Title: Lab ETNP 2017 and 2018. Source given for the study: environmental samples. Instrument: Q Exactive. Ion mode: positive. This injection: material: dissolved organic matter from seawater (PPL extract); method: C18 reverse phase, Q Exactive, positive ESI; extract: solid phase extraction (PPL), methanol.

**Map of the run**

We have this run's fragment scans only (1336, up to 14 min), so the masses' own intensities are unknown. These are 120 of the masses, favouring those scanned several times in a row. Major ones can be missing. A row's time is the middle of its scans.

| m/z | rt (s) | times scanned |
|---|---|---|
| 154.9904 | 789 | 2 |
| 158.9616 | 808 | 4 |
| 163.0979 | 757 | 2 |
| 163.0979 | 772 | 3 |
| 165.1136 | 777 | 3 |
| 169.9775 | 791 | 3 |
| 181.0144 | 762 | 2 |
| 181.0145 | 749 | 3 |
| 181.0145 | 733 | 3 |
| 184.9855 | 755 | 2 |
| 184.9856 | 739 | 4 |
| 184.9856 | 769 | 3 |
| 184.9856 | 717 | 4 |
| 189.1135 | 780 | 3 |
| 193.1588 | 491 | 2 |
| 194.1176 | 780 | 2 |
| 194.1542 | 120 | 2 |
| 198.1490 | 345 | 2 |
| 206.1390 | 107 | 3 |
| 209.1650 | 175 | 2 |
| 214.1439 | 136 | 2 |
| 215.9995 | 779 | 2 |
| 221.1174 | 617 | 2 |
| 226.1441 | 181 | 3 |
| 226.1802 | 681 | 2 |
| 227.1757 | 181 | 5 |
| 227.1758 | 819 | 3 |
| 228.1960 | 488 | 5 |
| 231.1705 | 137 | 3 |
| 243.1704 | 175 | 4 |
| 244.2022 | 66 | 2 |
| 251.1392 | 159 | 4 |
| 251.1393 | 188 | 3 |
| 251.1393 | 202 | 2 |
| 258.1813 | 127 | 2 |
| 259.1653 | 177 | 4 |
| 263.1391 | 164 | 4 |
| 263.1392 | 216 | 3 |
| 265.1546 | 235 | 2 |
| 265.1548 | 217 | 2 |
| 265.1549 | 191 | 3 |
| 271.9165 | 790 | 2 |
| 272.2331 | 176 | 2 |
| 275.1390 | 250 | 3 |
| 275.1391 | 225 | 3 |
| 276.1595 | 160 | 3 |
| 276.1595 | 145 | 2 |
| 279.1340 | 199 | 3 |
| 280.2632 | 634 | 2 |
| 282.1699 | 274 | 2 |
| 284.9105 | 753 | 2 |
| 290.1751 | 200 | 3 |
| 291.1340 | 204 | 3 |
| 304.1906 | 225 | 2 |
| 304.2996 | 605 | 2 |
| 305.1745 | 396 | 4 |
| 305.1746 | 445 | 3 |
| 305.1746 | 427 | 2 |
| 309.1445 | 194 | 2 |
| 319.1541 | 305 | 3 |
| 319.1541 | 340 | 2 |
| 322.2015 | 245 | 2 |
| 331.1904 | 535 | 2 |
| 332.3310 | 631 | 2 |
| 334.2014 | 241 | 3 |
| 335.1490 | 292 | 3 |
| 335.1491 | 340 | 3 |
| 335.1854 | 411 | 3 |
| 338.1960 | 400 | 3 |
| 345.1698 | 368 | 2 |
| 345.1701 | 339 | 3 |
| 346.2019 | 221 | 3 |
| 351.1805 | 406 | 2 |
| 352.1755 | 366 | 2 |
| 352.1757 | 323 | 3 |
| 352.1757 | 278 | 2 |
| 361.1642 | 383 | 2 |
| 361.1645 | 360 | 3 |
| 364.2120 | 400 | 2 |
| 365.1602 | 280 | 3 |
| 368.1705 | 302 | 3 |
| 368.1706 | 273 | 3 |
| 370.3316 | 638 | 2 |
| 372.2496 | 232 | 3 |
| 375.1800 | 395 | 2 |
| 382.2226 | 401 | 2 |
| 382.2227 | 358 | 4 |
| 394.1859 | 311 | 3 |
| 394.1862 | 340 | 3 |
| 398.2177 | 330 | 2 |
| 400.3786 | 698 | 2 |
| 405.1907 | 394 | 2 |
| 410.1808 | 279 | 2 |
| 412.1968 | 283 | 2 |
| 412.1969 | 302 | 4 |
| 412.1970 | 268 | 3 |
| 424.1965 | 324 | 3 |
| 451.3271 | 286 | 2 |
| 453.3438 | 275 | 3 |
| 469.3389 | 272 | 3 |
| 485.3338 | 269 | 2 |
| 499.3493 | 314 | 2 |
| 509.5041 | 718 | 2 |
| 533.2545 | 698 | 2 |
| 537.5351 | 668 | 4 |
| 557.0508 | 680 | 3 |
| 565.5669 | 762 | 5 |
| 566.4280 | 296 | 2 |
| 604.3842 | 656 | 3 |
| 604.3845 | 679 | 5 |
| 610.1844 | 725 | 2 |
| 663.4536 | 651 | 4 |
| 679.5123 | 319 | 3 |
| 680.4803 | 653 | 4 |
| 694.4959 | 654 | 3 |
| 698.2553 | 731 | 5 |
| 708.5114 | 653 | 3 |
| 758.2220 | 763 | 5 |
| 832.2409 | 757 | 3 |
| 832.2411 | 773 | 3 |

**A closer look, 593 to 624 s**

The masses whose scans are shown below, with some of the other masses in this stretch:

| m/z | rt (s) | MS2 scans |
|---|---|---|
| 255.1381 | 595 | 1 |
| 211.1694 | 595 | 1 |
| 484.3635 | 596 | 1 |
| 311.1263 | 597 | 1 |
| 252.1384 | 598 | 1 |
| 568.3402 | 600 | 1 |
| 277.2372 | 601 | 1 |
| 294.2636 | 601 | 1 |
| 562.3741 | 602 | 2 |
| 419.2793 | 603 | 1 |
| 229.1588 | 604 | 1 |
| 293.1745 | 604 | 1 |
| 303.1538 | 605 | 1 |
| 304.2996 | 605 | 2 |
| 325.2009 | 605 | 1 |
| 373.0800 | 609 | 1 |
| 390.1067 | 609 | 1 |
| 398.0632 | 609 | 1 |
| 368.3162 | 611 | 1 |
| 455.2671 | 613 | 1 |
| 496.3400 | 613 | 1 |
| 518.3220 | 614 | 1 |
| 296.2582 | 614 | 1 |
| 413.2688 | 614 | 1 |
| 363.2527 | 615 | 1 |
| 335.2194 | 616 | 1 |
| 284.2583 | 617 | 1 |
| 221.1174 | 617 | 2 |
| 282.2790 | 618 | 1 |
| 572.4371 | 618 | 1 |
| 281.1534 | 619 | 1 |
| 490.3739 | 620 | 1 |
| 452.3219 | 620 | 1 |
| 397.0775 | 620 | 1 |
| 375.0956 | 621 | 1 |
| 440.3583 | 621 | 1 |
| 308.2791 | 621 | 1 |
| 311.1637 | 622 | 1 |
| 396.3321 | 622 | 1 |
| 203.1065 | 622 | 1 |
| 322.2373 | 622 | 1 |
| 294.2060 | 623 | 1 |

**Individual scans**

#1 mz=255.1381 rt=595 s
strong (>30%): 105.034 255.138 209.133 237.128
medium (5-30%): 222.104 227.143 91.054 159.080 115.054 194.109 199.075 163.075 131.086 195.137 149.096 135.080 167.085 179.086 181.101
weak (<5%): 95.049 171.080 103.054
Ion formula C17H19O2+; adduct and structure open. Confidence 1.00.
Annotated peaks: 91.054: C7H7+ (C10H12O2 lost) | 95.049: C6H7O+ (C11H12O lost) | 105.034: C7H5O+ (C10H14O lost) | 115.054: C9H7+ (C8H12O2 lost) | 131.086: C10H11+ (C7H8O2 lost) | 135.080: C9H11O+ (C8H8O lost) | 149.096: C10H13O+ (C7H6O lost) | 159.080: C11H11O+ (C6H8O lost) | 163.075: C10H11O2+ (C7H8 lost) | 167.085: C13H11+ (C4H8O2 lost) | 179.086: C14H11+ (C3H8O2 lost) | 181.101: C14H13+ (C3H6O2 lost) | 194.109: C15H14+• | 199.075: C13H11O2+ (C4H8 lost) | 209.133: C16H17+ (CH2O2 lost) | 222.104: C16H14O+• | 227.143: C16H19O+ (CO lost) | 237.128: C17H17O+ (H2O lost) | 255.138: C17H19O2+ precursor

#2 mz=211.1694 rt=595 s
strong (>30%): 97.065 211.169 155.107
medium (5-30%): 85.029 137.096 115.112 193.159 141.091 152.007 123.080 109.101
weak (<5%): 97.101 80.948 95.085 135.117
Ion formula C13H23O2+; adduct and structure open. Confidence 1.00.
Annotated peaks: 85.029: C4H5O2+ (C9H18 lost) | 97.065: C6H9O+ (C7H14O lost) | 97.101: C7H13+ (C6H10O2 lost) | 109.101: C8H13+ (C5H10O2 lost) | 115.112: C7H15O+ (C6H8O lost) | 123.080: C8H11O+ (C5H12O lost) | 137.096: C9H13O+ (C4H10O lost) | 141.091: C8H13O2+ (C5H10 lost) | 155.107: C9H15O2+ (C4H8 lost) | 193.159: C13H21O+ (H2O lost) | 211.169: C13H23O2+ precursor

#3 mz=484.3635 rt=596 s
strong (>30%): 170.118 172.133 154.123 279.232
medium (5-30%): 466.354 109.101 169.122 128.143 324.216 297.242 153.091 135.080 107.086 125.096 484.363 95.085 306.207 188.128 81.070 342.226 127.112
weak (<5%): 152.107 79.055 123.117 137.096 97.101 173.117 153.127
C27H50NO6+; most likely C27H49NO6 as [M+H]+. No structure assigned. Confidence 0.87.
Annotated peaks: 81.070: C6H9+ | 95.085: C7H11+ | 107.086: C8H11+ | 109.101: C8H13+ | 125.096: C8H13O+ | 127.112: C8H15O+ | 128.143: C8H18N+ | 135.080: C9H11O+ | 153.091: C9H13O2+ | 154.123: C9H16NO+ | 169.122: C10H17O2+ | 170.118: C9H16NO2+ | 172.133: C9H18NO2+ | 188.128: C9H18NO3+ | 279.232: C18H31O2+ | 297.242: C18H33O3+ (C9H17NO3 lost) | 324.216: C18H30NO4+ (C9H20O2 lost) | 466.354: C27H48NO5+ (H2O lost) | 484.363: C27H50NO6+ precursor

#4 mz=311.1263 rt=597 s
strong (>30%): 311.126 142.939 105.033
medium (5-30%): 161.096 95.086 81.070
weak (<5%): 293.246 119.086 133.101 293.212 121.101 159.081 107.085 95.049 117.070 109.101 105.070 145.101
Low-mass fragments fit 95.086 C7H11+, 81.070 C6H9+. Formula: undetermined. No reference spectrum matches.

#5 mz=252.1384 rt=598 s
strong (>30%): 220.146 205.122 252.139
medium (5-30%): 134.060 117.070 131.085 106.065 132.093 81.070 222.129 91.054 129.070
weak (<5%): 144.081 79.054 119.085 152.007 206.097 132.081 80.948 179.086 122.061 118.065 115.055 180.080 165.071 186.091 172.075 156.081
Low-mass fragments fit 131.085 C10H11+, 129.070 C10H9+, 117.070 C9H9+, 106.065 C7H8N+, 91.054 C7H7+, 81.070 C6H9+. Formula: undetermined. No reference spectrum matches.

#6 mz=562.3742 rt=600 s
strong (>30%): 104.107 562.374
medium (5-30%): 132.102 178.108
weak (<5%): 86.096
[M+H]+ of C32H51NO7; a weak lead is LDGCC 22:6, CCC=CCC=CCC=CCC=CCC=CCC=CCCC(=O)OCC(O)COC(OCC[N+](C)(C)C)C(=O)[O-] or something close to it. Confidence 0.67.
Annotated peaks: 104.107: C5H14NO+ | 132.102: C6H14NO2+ | 178.108: C7H16NO4+ | 562.374: C32H52NO7+ precursor

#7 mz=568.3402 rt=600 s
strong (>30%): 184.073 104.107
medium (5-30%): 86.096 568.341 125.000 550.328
[M+H]+ of LPC 22:6, C30H50NO7P (rule-based lipid annotation).
Annotated peaks: 86.096: C5H12N+ | 104.107: C5H14NO+ | 125.000: C2H6O4P+ | 184.073: C5H15NO4P+ | 550.328: C30H49NO6P+ (H2O lost) | 568.341: C30H51NO7P+ precursor

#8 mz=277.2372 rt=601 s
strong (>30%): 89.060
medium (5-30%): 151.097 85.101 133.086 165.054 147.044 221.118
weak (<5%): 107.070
[M+H]+ of C15H32O4; best candidate, uncertain: 2-[2-(2-nonoxyethoxy)ethoxy]ethanol, CCCCCCCCCOCCOCCOCCO. Confidence 0.62. Class: Organooxygen compounds.
Annotated peaks: 85.101: C6H13+ (C9H20O4 lost) | 107.070: C4H11O3+ (C11H22O lost) | 151.097: C6H15O4+ (C9H18 lost)
Ranked candidates for C15H32O4 [M+H]+: 2-[2-(2-nonoxyethoxy)ethoxy]ethanol, CCCCCCCCCOCCOCCOCCO 62% | other 38%

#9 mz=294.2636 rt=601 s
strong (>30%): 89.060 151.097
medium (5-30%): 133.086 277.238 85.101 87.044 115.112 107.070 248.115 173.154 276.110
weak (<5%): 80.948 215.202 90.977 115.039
Comes out with scan 8, and together they fit one molecule, C15H32O4, as [M+H]+ there and [M+NH4]+ here. That would make the ion C15H36NO4+.
Annotated peaks: 85.101: C6H13+ | 87.044: C4H7O2+ | 107.070: C4H11O3+ (C11H25NO lost) | 115.112: C7H15O+ | 151.097: C6H15O4+ (C9H21N lost) | 277.238: C15H33O4+ (NH3 lost)
Ranked candidates for C15H32O4 [M+NH4]+: 2-[2-(2-nonoxyethoxy)ethoxy]ethanol, CCCCCCCCCOCCOCCOCCO 45% | 2-[2-[2-(7-methyloctoxy)ethoxy]ethoxy]ethanol, CC(C)CCCCCCOCCOCCOCCO 4% | other 51%

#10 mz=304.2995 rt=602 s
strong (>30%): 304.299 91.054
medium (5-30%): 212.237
[M]+ of C21H38N: Benzododecinium, CCCCCCCCCCCC[N+](C)(C)Cc1ccccc1, or an isomer much like it. Confidence 0.97. Class: Benzene and substituted derivatives.
Annotated peaks: 91.054: C7H7+ | 212.237: C14H30N+ (C7H8 lost) | 304.299: C21H38N+ precursor

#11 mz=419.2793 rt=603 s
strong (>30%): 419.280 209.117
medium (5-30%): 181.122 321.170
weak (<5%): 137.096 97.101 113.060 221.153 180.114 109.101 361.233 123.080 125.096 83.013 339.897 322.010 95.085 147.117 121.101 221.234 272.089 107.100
Likely smenopyrone, CCc1oc(C(C)C(O)C(C)C2=C(C)C(=O)C(C)C(C(C)CC)O2)c(C)c(=O)c1C or a close isomer (C25H38O5, [M+H]+). Confidence 0.76. Class: Prenol lipids.
Annotated peaks: 97.101: C7H13+ | 109.101: C8H13+ | 113.060: C6H9O2+ | 137.096: C9H13O+ | 181.122: C11H17O2+ | 209.117: C12H17O3+ | 221.153: C14H21O2+ (C11H18O3 lost) | 321.170: C18H25O5+ (C7H14 lost) | 419.280: C25H39O5+ precursor
Ranked candidates for C25H38O5 [M+H]+: smenopyrone, CCc1oc(C(C)C(O)C(C)C2=C(C)C(=O)C(C)C(C(C)CC)O2)c(C)c(=O)c1C 39% | other 61%

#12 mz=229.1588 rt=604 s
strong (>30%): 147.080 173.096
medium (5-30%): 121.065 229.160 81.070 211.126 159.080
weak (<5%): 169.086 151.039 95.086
Ion formula C16H21O+; adduct and structure open. Confidence 1.00.
Annotated peaks: 81.070: C6H9+ (C10H12O lost) | 121.065: C8H9O+ (C8H12 lost) | 147.080: C10H11O+ (C6H10 lost) | 159.080: C11H11O+ (C5H10 lost) | 173.096: C12H13O+ (C4H8 lost) | 229.160: C16H21O+ precursor

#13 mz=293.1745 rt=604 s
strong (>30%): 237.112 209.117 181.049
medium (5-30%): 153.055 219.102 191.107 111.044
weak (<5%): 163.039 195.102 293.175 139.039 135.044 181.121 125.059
C17H25O4+; most likely C17H24O4 as [M+H]+. No structure assigned. Confidence 0.84.
Annotated peaks: 111.044: C6H7O2+ (C11H18O2 lost) | 153.055: C8H9O3+ (C9H16O lost) | 163.039: C9H7O3+ (C8H18O lost) | 181.049: C9H9O4+ (C8H16 lost) | 191.107: C12H15O2+ (C5H10O2 lost) | 195.102: C11H15O3+ (C6H10O lost) | 209.117: C12H17O3+ (C5H8O lost) | 219.102: C13H15O3+ (C4H10O lost) | 237.112: C13H17O4+ (C4H8 lost) | 293.175: C17H25O4+ precursor

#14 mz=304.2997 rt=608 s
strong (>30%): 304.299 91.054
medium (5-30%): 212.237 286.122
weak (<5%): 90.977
[M]+ of C21H38N: Benzododecinium, CCCCCCCCCCCC[N+](C)(C)Cc1ccccc1, or an isomer much like it. Confidence 0.97.
Annotated peaks: 91.054: C7H7+ | 212.237: C14H30N+ (C7H8 lost) | 304.299: C21H38N+ precursor

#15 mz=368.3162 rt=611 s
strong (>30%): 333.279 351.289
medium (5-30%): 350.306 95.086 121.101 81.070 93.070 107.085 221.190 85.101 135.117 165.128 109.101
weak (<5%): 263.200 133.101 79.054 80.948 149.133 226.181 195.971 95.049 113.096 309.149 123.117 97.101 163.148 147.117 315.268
Ion formula C22H42NO3+; adduct and structure open. Confidence 1.00.
Annotated peaks: 81.070: C6H9+ | 85.101: C6H13+ | 93.070: C7H9+ | 95.086: C7H11+ | 107.085: C8H11+ | 109.101: C8H13+ | 121.101: C9H13+ | 135.117: C10H15+ | 165.128: C11H17O+ | 221.190: C15H25O+ (C7H17NO2 lost) | 333.279: C22H37O2+ (H2O + NH3 lost) | 350.306: C22H40NO2+ (H2O lost) | 351.289: C22H39O3+ (NH3 lost)

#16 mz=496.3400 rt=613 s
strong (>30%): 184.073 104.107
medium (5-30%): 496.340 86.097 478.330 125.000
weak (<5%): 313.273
LPC 16:0, C24H50NO7P, [M+H]+; lysophosphatidylcholine by its class-specific fragments.
Annotated peaks: 86.097: C5H12N+ | 104.107: C5H14NO+ | 125.000: C2H6O4P+ | 184.073: C5H15NO4P+ | 478.330: C24H49NO6P+ (H2O lost) | 496.340: C24H51NO7P+ precursor

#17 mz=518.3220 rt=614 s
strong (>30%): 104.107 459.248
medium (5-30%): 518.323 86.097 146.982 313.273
Appears at about the same time as scan 16, and together they fit one molecule, C24H50NO7P, as [M+H]+ there and [M+Na]+ here. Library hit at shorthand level: LPC 16:0 | C24H50NO7P | [M+Na]+.
Annotated peaks: 86.097: C5H12N+ | 104.107: C5H14NO+ | 146.982: C2H5NaO4P+ | 313.273: C19H37O3+ | 459.248: C21H41NaO7P+ (C3H9N lost) | 518.323: C24H50NNaO7P+ precursor

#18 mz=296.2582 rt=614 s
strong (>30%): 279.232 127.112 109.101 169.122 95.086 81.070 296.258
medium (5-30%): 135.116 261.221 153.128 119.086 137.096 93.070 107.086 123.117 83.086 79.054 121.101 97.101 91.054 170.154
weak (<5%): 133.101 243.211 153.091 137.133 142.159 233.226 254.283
Ion formula C18H34NO2+; adduct and structure open. Confidence 0.98.
Annotated peaks: 79.054: C6H7+ | 81.070: C6H9+ | 83.086: C6H11+ | 91.054: C7H7+ | 93.070: C7H9+ | 95.086: C7H11+ | 97.101: C7H13+ (C11H21NO2 lost) | 107.086: C8H11+ (C10H23NO2 lost) | 109.101: C8H13+ (C10H21NO2 lost) | 119.086: C9H11+ | 121.101: C9H13+ (C9H21NO2 lost) | 123.117: C9H15+ (C9H19NO2 lost) | 127.112: C8H15O+ (C10H19NO lost) | 133.101: C10H13+ | 135.116: C10H15+ (C8H19NO2 lost) | 137.096: C9H13O+ (C9H21NO lost) | 153.091: C9H13O2+ (C9H21N lost) | 153.128: C10H17O+ (C8H17NO lost) | 169.122: C10H17O2+ (C8H17N lost) | 170.154: C10H20NO+ (C8H14O lost) | 243.211: C18H27+ (2 H2O + NH3 lost) | 261.221: C18H29O+ (H2O + NH3 lost) | 279.232: C18H31O2+ (NH3 lost) | 296.258: C18H34NO2+ precursor

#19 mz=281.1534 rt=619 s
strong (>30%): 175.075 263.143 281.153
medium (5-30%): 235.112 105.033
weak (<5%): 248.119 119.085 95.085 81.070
C19H21O2+; most likely C19H20O2 as [M+H]+. No structure assigned. Confidence 0.83.
Annotated peaks: 105.033: C7H5O+ (C12H16O lost) | 175.075: C11H11O2+ (C8H10 lost) | 235.112: C17H15O+ (C2H6O lost) | 263.143: C19H19O+ (H2O lost) | 281.153: C19H21O2+ precursor

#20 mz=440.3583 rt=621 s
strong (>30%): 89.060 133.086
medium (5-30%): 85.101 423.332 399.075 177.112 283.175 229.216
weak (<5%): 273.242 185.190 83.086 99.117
C22H50NO7+; most likely C22H46O7 as [M+NH4]+. No structure assigned. Confidence 0.99. Class: Organooxygen compounds.
Annotated peaks: 85.101: C6H13+ | 89.060: C4H9O2+ | 133.086: C6H13O3+ | 177.112: C8H17O4+ | 229.216: C14H29O2+ | 283.175: C12H27O7+ (C10H23N lost) | 423.332: C22H47O7+ (NH3 lost)
Ranked candidates for C22H46O7 [M+NH4]+: CCCCCCCCCCOCCOCCOCCOCCOCCOCCO 45% | CC(C)CCCCCCCOCCOCCOCCOCCOCCOCCO 6% | other 49%

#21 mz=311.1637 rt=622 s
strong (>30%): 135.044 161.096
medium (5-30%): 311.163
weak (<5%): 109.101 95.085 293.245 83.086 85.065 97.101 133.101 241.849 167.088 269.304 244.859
C20H22O3, seen as [M+H]+; assigned to Avobenzone, COc1ccc(C(=O)CC(=O)c2ccc(C(C)(C)C)cc2)cc1. Confidence 0.94. Class: Linear 1,3-diarylpropanoids.
Annotated peaks: 95.085: C7H11+ | 109.101: C8H13+ | 135.044: C8H7O2+ methylenedioxybenzyl or methoxybenzoyl | 161.096: C11H13O+ (C9H10O2 lost) | 311.163: C20H23O3+ precursor
Ranked candidates for C20H22O3 [M+H]+: Avobenzone, COc1ccc(C(=O)CC(=O)c2ccc(C(C)(C)C)cc2)cc1 94% | other 6%

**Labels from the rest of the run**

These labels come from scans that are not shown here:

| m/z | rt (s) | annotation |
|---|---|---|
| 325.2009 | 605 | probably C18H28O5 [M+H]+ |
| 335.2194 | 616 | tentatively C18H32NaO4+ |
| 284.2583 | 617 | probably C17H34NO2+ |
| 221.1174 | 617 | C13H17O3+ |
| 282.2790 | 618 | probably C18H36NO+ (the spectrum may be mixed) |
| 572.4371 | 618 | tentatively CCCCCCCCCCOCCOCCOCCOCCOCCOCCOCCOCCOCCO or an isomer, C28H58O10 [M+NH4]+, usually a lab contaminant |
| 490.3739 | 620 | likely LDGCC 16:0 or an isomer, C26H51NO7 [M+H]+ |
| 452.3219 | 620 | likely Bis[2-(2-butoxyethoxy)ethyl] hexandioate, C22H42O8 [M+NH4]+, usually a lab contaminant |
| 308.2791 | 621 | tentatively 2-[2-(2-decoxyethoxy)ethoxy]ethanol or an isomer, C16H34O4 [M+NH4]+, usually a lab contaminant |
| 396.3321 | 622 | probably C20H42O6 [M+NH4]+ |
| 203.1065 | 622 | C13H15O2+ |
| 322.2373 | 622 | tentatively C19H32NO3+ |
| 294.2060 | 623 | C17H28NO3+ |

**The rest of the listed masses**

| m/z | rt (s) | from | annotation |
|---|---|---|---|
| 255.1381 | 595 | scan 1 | C17H19O2+ |
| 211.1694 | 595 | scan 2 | C13H23O2+ |
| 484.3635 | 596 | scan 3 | probably C27H49NO6 [M+H]+ |
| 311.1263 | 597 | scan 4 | unassigned |
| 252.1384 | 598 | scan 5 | unassigned |
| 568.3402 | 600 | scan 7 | LPC 22:6, C30H50NO7P [M+H]+ |
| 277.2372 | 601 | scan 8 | tentatively 2-[2-(2-nonoxyethoxy)ethoxy]ethanol, C15H32O4 [M+H]+, usually a lab contaminant |
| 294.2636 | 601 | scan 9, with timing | probably [M+NH4]+ of the molecule that gives 277.2372 (tentatively 2-[2-(2-nonoxyethoxy)ethoxy]ethanol), usually a lab contaminant |
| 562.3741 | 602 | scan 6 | tentatively LDGCC 22:6 or an isomer, C32H51NO7 [M+H]+ |
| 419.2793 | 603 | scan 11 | likely smenopyrone or an isomer, C25H38O5 [M+H]+ |
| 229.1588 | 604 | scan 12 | C16H21O+ |
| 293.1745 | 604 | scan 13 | probably C17H24O4 [M+H]+ |
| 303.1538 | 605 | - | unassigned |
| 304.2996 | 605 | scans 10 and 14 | Benzododecinium or an isomer, C21H38N [M]+, usually a lab contaminant |
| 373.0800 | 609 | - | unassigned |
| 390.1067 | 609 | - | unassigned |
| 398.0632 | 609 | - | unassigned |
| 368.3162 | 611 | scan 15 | C22H42NO3+ |
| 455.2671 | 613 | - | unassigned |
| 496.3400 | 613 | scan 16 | LPC 16:0, C24H50NO7P [M+H]+ |
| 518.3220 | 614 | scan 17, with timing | probably [M+Na]+ of the molecule that gives 496.3400 (LPC 16:0) |
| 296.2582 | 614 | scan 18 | C18H34NO2+ |
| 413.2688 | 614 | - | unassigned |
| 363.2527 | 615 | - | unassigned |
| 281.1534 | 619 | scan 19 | probably C19H20O2 [M+H]+ |
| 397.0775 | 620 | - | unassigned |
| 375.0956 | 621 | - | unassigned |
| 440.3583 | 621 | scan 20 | probably C22H46O7 [M+NH4]+ |
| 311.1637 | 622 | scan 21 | Avobenzone, C20H22O3 [M+H]+ |

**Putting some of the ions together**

- At 601 s, 2 masses probably come from one molecule, tentatively 2-[2-(2-nonoxyethoxy)ethoxy]ethanol (C15H32O4), usually a lab contaminant: 277.2372 [M+H]+ and 294.2636 [M+NH4]+.
- At 613 s, 2 masses probably come from one molecule, LPC 16:0 (C24H50NO7P): 496.3400 [M+H]+ and 518.3220 [M+Na]+.